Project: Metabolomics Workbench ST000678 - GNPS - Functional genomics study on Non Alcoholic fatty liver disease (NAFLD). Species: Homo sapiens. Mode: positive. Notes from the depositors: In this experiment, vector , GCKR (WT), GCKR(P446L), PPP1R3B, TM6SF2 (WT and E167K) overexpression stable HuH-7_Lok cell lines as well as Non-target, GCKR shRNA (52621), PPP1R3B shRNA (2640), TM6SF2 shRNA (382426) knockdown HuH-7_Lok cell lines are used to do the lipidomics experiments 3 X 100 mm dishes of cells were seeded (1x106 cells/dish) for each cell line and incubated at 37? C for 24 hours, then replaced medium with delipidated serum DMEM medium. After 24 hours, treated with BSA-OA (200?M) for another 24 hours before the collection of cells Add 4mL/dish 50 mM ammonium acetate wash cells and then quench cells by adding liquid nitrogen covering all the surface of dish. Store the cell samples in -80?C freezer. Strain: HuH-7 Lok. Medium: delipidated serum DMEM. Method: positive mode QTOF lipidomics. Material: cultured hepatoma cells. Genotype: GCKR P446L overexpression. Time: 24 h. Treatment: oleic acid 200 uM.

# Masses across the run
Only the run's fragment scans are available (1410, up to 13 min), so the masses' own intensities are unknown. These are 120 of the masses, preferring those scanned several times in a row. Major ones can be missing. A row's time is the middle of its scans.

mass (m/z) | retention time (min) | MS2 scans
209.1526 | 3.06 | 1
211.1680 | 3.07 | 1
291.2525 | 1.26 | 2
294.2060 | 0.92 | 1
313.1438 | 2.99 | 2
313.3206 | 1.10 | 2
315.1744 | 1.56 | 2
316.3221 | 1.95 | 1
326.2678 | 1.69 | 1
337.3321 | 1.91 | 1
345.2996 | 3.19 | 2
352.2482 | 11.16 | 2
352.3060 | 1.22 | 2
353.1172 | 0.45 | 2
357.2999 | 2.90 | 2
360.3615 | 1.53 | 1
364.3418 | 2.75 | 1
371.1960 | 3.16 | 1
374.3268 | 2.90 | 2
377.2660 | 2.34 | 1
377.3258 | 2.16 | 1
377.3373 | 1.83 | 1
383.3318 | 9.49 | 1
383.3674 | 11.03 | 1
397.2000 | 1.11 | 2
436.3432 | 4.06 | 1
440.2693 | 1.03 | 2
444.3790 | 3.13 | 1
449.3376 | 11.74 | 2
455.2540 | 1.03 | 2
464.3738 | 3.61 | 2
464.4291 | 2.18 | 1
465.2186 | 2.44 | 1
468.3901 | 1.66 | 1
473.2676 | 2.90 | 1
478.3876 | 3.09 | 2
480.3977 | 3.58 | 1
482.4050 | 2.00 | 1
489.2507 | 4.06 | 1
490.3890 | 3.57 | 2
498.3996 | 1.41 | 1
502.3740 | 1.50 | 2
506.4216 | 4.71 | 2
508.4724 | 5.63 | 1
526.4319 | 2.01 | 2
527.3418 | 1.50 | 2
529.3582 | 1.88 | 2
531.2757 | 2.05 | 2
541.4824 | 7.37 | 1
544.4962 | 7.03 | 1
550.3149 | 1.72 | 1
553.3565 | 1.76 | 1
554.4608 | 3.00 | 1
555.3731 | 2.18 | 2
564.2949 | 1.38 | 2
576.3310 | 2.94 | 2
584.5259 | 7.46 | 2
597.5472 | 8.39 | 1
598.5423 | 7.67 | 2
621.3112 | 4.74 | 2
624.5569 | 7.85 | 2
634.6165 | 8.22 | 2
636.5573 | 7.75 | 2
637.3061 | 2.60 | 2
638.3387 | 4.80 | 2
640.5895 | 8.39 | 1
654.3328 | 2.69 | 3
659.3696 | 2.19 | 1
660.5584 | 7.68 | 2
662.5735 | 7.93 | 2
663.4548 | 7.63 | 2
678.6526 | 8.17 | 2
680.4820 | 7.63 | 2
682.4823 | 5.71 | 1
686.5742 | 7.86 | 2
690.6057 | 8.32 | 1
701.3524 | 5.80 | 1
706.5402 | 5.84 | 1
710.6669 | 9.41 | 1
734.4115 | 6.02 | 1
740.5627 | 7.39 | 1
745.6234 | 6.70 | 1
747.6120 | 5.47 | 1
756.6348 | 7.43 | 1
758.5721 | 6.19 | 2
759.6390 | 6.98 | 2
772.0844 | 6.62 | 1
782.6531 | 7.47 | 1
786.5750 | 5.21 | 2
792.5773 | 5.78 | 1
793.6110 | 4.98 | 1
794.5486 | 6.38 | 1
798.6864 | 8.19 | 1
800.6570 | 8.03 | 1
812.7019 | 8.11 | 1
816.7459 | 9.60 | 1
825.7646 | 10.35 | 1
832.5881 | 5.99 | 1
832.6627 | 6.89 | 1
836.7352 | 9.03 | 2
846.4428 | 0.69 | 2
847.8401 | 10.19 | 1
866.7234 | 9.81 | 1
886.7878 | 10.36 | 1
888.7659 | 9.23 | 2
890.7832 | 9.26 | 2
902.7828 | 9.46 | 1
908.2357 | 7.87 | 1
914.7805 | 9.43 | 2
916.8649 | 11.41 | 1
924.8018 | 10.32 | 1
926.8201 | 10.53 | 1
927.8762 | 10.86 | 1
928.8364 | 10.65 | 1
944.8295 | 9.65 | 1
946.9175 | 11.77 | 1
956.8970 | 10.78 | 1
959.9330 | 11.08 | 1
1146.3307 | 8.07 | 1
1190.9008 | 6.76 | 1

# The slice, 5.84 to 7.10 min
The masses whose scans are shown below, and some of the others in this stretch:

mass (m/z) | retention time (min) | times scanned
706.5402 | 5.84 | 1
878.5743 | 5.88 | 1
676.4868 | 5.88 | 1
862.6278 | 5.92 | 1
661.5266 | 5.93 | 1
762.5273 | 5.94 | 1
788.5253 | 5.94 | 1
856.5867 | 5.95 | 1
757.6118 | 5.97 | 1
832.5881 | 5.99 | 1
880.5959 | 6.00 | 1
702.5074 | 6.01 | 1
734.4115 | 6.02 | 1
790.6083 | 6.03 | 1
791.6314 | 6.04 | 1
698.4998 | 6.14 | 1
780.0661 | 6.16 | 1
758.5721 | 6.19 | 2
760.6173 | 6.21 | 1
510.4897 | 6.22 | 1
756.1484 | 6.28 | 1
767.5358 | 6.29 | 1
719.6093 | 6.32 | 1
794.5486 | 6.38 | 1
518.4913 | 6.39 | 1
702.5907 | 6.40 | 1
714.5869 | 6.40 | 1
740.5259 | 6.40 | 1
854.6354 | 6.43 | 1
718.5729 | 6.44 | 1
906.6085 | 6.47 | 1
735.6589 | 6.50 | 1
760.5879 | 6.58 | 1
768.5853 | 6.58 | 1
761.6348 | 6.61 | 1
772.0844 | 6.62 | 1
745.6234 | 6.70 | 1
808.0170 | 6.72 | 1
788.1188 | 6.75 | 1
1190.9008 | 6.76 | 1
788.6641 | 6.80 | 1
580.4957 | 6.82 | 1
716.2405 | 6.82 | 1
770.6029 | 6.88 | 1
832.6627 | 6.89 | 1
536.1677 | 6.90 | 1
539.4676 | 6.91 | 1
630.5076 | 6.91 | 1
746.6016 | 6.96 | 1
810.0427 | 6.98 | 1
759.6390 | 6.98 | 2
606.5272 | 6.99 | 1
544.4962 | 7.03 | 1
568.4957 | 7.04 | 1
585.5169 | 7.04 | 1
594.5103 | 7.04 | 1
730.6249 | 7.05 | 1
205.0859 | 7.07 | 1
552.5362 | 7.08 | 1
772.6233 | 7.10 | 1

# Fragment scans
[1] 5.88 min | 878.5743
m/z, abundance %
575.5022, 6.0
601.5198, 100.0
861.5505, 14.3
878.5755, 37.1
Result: phosphatidylinositol; PI 36:3; C45H81O13P; [M+NH4]+.
Annotated peaks:
878.5755 C45H85NO13P+ precursor
861.5505 C45H82O13P+
601.5198 C39H69O4+
575.5022 C37H67O4+

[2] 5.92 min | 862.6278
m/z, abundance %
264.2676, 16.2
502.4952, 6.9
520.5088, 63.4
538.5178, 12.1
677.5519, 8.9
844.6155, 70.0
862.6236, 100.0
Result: Tentatively the lipid Hex2Cer 34:1;O2 (C46H87NO13, [M+H]+).
Annotated peaks:
862.6236 C46H88NO13+ precursor
844.6155 C46H86NO12+
677.5519 C38H77O9+
538.5178 C34H68NO3+
520.5088 C34H66NO2+
502.4952 C34H64NO+
264.2676 C18H34N+

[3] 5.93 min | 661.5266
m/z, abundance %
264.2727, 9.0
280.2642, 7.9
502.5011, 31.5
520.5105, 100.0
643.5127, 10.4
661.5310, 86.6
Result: Probably PE-Cer 34:1;O2, C36H73N2O6P, as [M+H]+.
Annotated peaks:
661.5310 C36H74N2O6P+ precursor
643.5127 C36H72N2O5P+
520.5105 C34H66NO2+
280.2642 C18H34NO+

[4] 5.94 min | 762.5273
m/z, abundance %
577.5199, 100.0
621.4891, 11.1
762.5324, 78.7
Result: PS 34:1, C40H76NO10P, [M+H]+; phosphatidylserine by its class-specific fragments.
Annotated peaks:
762.5324 C40H77NO10P+ precursor
577.5199 C37H69O4+

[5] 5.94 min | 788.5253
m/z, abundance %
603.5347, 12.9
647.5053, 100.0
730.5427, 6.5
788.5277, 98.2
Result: Fragments are those of a phosphatidylethanolamine. Mass fits PE 40:8, C45H74NO8P, as [M+H]+.
Annotated peaks:
788.5277 C45H75NO8P+ precursor
647.5053 C43H67O4+
603.5347 C39H71O4+

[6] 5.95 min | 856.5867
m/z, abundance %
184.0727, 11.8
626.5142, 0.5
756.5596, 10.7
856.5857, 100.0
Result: Likely formula C50H82NO8P ([M+H]+, ion C50H83NO8P+).
Annotated peaks:
856.5857 C50H83NO8P+ precursor
756.5596 C49H74NO5+
184.0727 C5H15NO4P+

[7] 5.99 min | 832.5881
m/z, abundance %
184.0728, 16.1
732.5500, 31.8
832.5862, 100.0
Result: Lipid: PC 40:7 (C48H82NO8P, [M+H]+).
Annotated peaks:
832.5862 C48H83NO8P+ precursor
184.0728 C5H15NO4P+

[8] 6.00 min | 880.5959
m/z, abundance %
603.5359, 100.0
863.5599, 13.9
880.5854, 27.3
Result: Likely formula C45H83O13P ([M+NH4]+, ion C45H87NO13P+). Class: Glycerophospholipids.
Annotated peaks:
880.5854 C45H87NO13P+ precursor
863.5599 C45H84O13P+
603.5359 C39H71O4+

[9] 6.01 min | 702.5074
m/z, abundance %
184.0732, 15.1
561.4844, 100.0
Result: Composition C38H73NO8P+; not identified further.
Annotated peaks:
561.4844 C36H65O4+
184.0732 C5H15NO4P+

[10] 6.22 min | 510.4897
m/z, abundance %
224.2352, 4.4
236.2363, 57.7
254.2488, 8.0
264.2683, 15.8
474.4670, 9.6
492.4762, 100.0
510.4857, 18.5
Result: Tentatively the lipid Cer 32:1;O2 (C32H63NO3, [M+H]+).
Annotated peaks:
510.4857 C32H64NO3+ precursor
492.4762 C32H62NO2+
474.4670 C32H60NO+
264.2683 C18H34N+
254.2488 C16H32NO+
236.2363 C16H30N+

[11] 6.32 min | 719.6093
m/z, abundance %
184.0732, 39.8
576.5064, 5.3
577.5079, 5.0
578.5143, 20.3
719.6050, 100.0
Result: SM 35:0;O2, C40H83N2O6P, [M+H]+; sphingomyelin by its class-specific fragments.
Annotated peaks:
719.6050 C40H84N2O6P+ precursor
184.0732 C5H15NO4P+

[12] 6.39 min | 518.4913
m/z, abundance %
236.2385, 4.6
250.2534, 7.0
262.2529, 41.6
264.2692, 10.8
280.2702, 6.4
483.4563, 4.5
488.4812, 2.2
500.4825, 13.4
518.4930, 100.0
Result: Tentative composition C34H64NO2+. This scan alone may not settle the call.
Annotated peaks:
518.4930 C34H64NO2+ precursor
500.4825 C34H62NO+
488.4812 C33H62NO+
483.4563 C34H59O+
264.2692 C18H34N+
262.2529 C18H32N+
250.2534 C17H32N+

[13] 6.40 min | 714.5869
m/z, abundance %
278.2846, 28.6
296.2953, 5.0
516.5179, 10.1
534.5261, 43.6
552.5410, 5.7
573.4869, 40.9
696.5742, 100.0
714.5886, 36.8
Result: Tentatively the lipid HexCer 35:1;O2 (C41H79NO8, [M+H]+).
Annotated peaks:
714.5886 C41H80NO8+ precursor
696.5742 C41H78NO7+
534.5261 C35H68NO2+
296.2953 C19H38NO+
278.2846 C19H36N+

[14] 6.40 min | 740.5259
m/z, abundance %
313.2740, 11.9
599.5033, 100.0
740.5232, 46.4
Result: Composition C41H75NO8P+; not identified further. Class: Glycerophospholipids.
Annotated peaks:
740.5232 C41H75NO8P+ precursor
599.5033 C39H67O4+
313.2740 C19H37O3+

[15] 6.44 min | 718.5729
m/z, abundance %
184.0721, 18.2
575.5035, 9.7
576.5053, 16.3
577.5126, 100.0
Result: Tentative formulas, best first: C42H76N3O6+, score 0.10.

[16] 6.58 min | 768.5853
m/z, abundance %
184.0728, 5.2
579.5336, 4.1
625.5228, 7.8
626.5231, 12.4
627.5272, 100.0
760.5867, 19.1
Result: Likely formula C44H82NO7P ([M+H]+, ion C44H83NO7P+).
Annotated peaks:
626.5231 C37H73NO4P+
579.5336 C37H71O4+
184.0728 C5H15NO4P+

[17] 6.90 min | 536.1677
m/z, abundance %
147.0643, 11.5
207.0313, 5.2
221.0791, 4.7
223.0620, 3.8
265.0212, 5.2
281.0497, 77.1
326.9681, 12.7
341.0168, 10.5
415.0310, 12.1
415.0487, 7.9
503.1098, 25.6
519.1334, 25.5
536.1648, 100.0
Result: Likely siloxane background ion.

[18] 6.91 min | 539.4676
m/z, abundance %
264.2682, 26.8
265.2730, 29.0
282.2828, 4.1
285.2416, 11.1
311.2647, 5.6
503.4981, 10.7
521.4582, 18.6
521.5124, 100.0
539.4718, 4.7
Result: Tentative composition C33H63O5+. Some main peaks are unassigned, so the spectrum may be mixed.

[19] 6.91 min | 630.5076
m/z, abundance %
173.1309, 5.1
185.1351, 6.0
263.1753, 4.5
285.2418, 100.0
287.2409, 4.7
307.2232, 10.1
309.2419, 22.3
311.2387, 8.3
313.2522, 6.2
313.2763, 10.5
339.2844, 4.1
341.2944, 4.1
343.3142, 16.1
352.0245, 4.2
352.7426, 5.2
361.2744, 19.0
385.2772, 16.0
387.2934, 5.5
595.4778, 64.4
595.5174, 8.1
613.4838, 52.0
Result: Likely formula C39H64O5 ([M+NH4]+, ion C39H68NO5+). This scan alone may not settle the call.
Annotated peaks:
613.4838 C39H65O5+
361.2744 C23H37O3+
313.2763 C22H35N+•
313.2522 C22H33O+
309.2419 C19H33O3+
285.2418 C17H33O3+

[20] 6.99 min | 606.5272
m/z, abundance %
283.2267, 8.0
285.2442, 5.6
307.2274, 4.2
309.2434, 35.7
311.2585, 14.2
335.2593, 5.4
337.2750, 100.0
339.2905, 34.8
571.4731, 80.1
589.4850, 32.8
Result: Tentative formulas, best first: C41H68NO2+, score 0.58.

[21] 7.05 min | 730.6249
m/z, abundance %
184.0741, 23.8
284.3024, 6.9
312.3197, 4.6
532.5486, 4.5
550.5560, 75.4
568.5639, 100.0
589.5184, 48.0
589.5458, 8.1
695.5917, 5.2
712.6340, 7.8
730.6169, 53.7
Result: Probably HexCer 36:0;O2, C42H83NO8, as [M+H]+. This scan alone may not settle the call.
Annotated peaks:
730.6169 C42H84NO8+ precursor
568.5639 C36H74NO3+
550.5560 C36H72NO2+

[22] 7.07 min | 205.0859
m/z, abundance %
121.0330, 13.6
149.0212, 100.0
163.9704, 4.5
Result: Likely formula C12H12O3 ([M+H]+, ion C12H13O3+). Some main peaks are unassigned, so the spectrum may be mixed.

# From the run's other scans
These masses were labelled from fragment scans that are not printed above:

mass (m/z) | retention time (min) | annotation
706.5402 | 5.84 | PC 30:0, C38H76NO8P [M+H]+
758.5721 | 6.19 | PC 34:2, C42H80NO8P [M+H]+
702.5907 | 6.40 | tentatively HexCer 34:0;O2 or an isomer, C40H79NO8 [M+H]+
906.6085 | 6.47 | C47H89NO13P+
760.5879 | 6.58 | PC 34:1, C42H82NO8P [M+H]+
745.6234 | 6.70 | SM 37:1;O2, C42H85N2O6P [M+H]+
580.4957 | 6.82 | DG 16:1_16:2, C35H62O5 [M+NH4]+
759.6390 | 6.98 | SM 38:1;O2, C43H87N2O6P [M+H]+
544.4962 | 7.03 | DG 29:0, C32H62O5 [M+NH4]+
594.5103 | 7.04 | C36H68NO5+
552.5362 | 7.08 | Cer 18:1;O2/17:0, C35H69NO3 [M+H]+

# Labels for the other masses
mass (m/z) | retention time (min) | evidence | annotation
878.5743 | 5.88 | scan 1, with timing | PI 36:3, C45H81O13P [M+NH4]+, though it may just be [M+Na]+ of the molecule that gives 856.5867 (C50H82NO8P)
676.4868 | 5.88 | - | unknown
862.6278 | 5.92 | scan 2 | tentatively Hex2Cer 34:1;O2, C46H87NO13 [M+H]+
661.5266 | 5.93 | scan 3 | likely PE-Cer 34:1;O2, C36H73N2O6P [M+H]+
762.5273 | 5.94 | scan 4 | PS 34:1, C40H76NO10P [M+H]+
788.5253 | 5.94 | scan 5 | PE 40:8, C45H74NO8P [M+H]+
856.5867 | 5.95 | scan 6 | probably C50H82NO8P [M+H]+
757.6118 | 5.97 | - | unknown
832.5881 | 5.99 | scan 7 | PC 40:7, C48H82NO8P [M+H]+
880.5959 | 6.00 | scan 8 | probably C45H83O13P [M+NH4]+
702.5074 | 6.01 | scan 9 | C38H73NO8P+
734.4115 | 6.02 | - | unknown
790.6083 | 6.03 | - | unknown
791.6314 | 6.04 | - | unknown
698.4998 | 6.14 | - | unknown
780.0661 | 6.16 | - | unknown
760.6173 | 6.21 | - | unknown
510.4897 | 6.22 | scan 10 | tentatively Cer 32:1;O2, C32H63NO3 [M+H]+
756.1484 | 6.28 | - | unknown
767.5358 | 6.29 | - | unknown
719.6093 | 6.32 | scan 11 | SM 35:0;O2, C40H83N2O6P [M+H]+
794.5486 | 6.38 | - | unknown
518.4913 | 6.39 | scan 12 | tentatively C34H64NO2+
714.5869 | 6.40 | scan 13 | tentatively HexCer 35:1;O2, C41H79NO8 [M+H]+
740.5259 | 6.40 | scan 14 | C41H75NO8P+
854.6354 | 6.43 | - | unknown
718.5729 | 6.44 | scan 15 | unknown
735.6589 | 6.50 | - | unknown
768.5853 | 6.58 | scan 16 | probably C44H82NO7P [M+H]+
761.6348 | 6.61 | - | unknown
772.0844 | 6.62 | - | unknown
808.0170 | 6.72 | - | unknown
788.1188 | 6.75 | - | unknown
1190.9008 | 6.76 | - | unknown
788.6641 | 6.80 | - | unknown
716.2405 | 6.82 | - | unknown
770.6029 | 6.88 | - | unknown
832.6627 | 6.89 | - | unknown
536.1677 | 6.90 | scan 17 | probably a siloxane background ion
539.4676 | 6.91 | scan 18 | tentatively C33H63O5+ (the spectrum may be mixed)
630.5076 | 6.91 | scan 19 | probably C39H64O5 [M+NH4]+
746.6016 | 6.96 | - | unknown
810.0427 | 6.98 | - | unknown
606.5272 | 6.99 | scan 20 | unknown
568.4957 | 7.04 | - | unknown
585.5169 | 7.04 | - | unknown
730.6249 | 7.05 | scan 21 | likely HexCer 36:0;O2, C42H83NO8 [M+H]+
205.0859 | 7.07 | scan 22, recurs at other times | probably C12H12O3 [M+H]+ (the spectrum may be mixed) (perhaps background, or a peak's tail)
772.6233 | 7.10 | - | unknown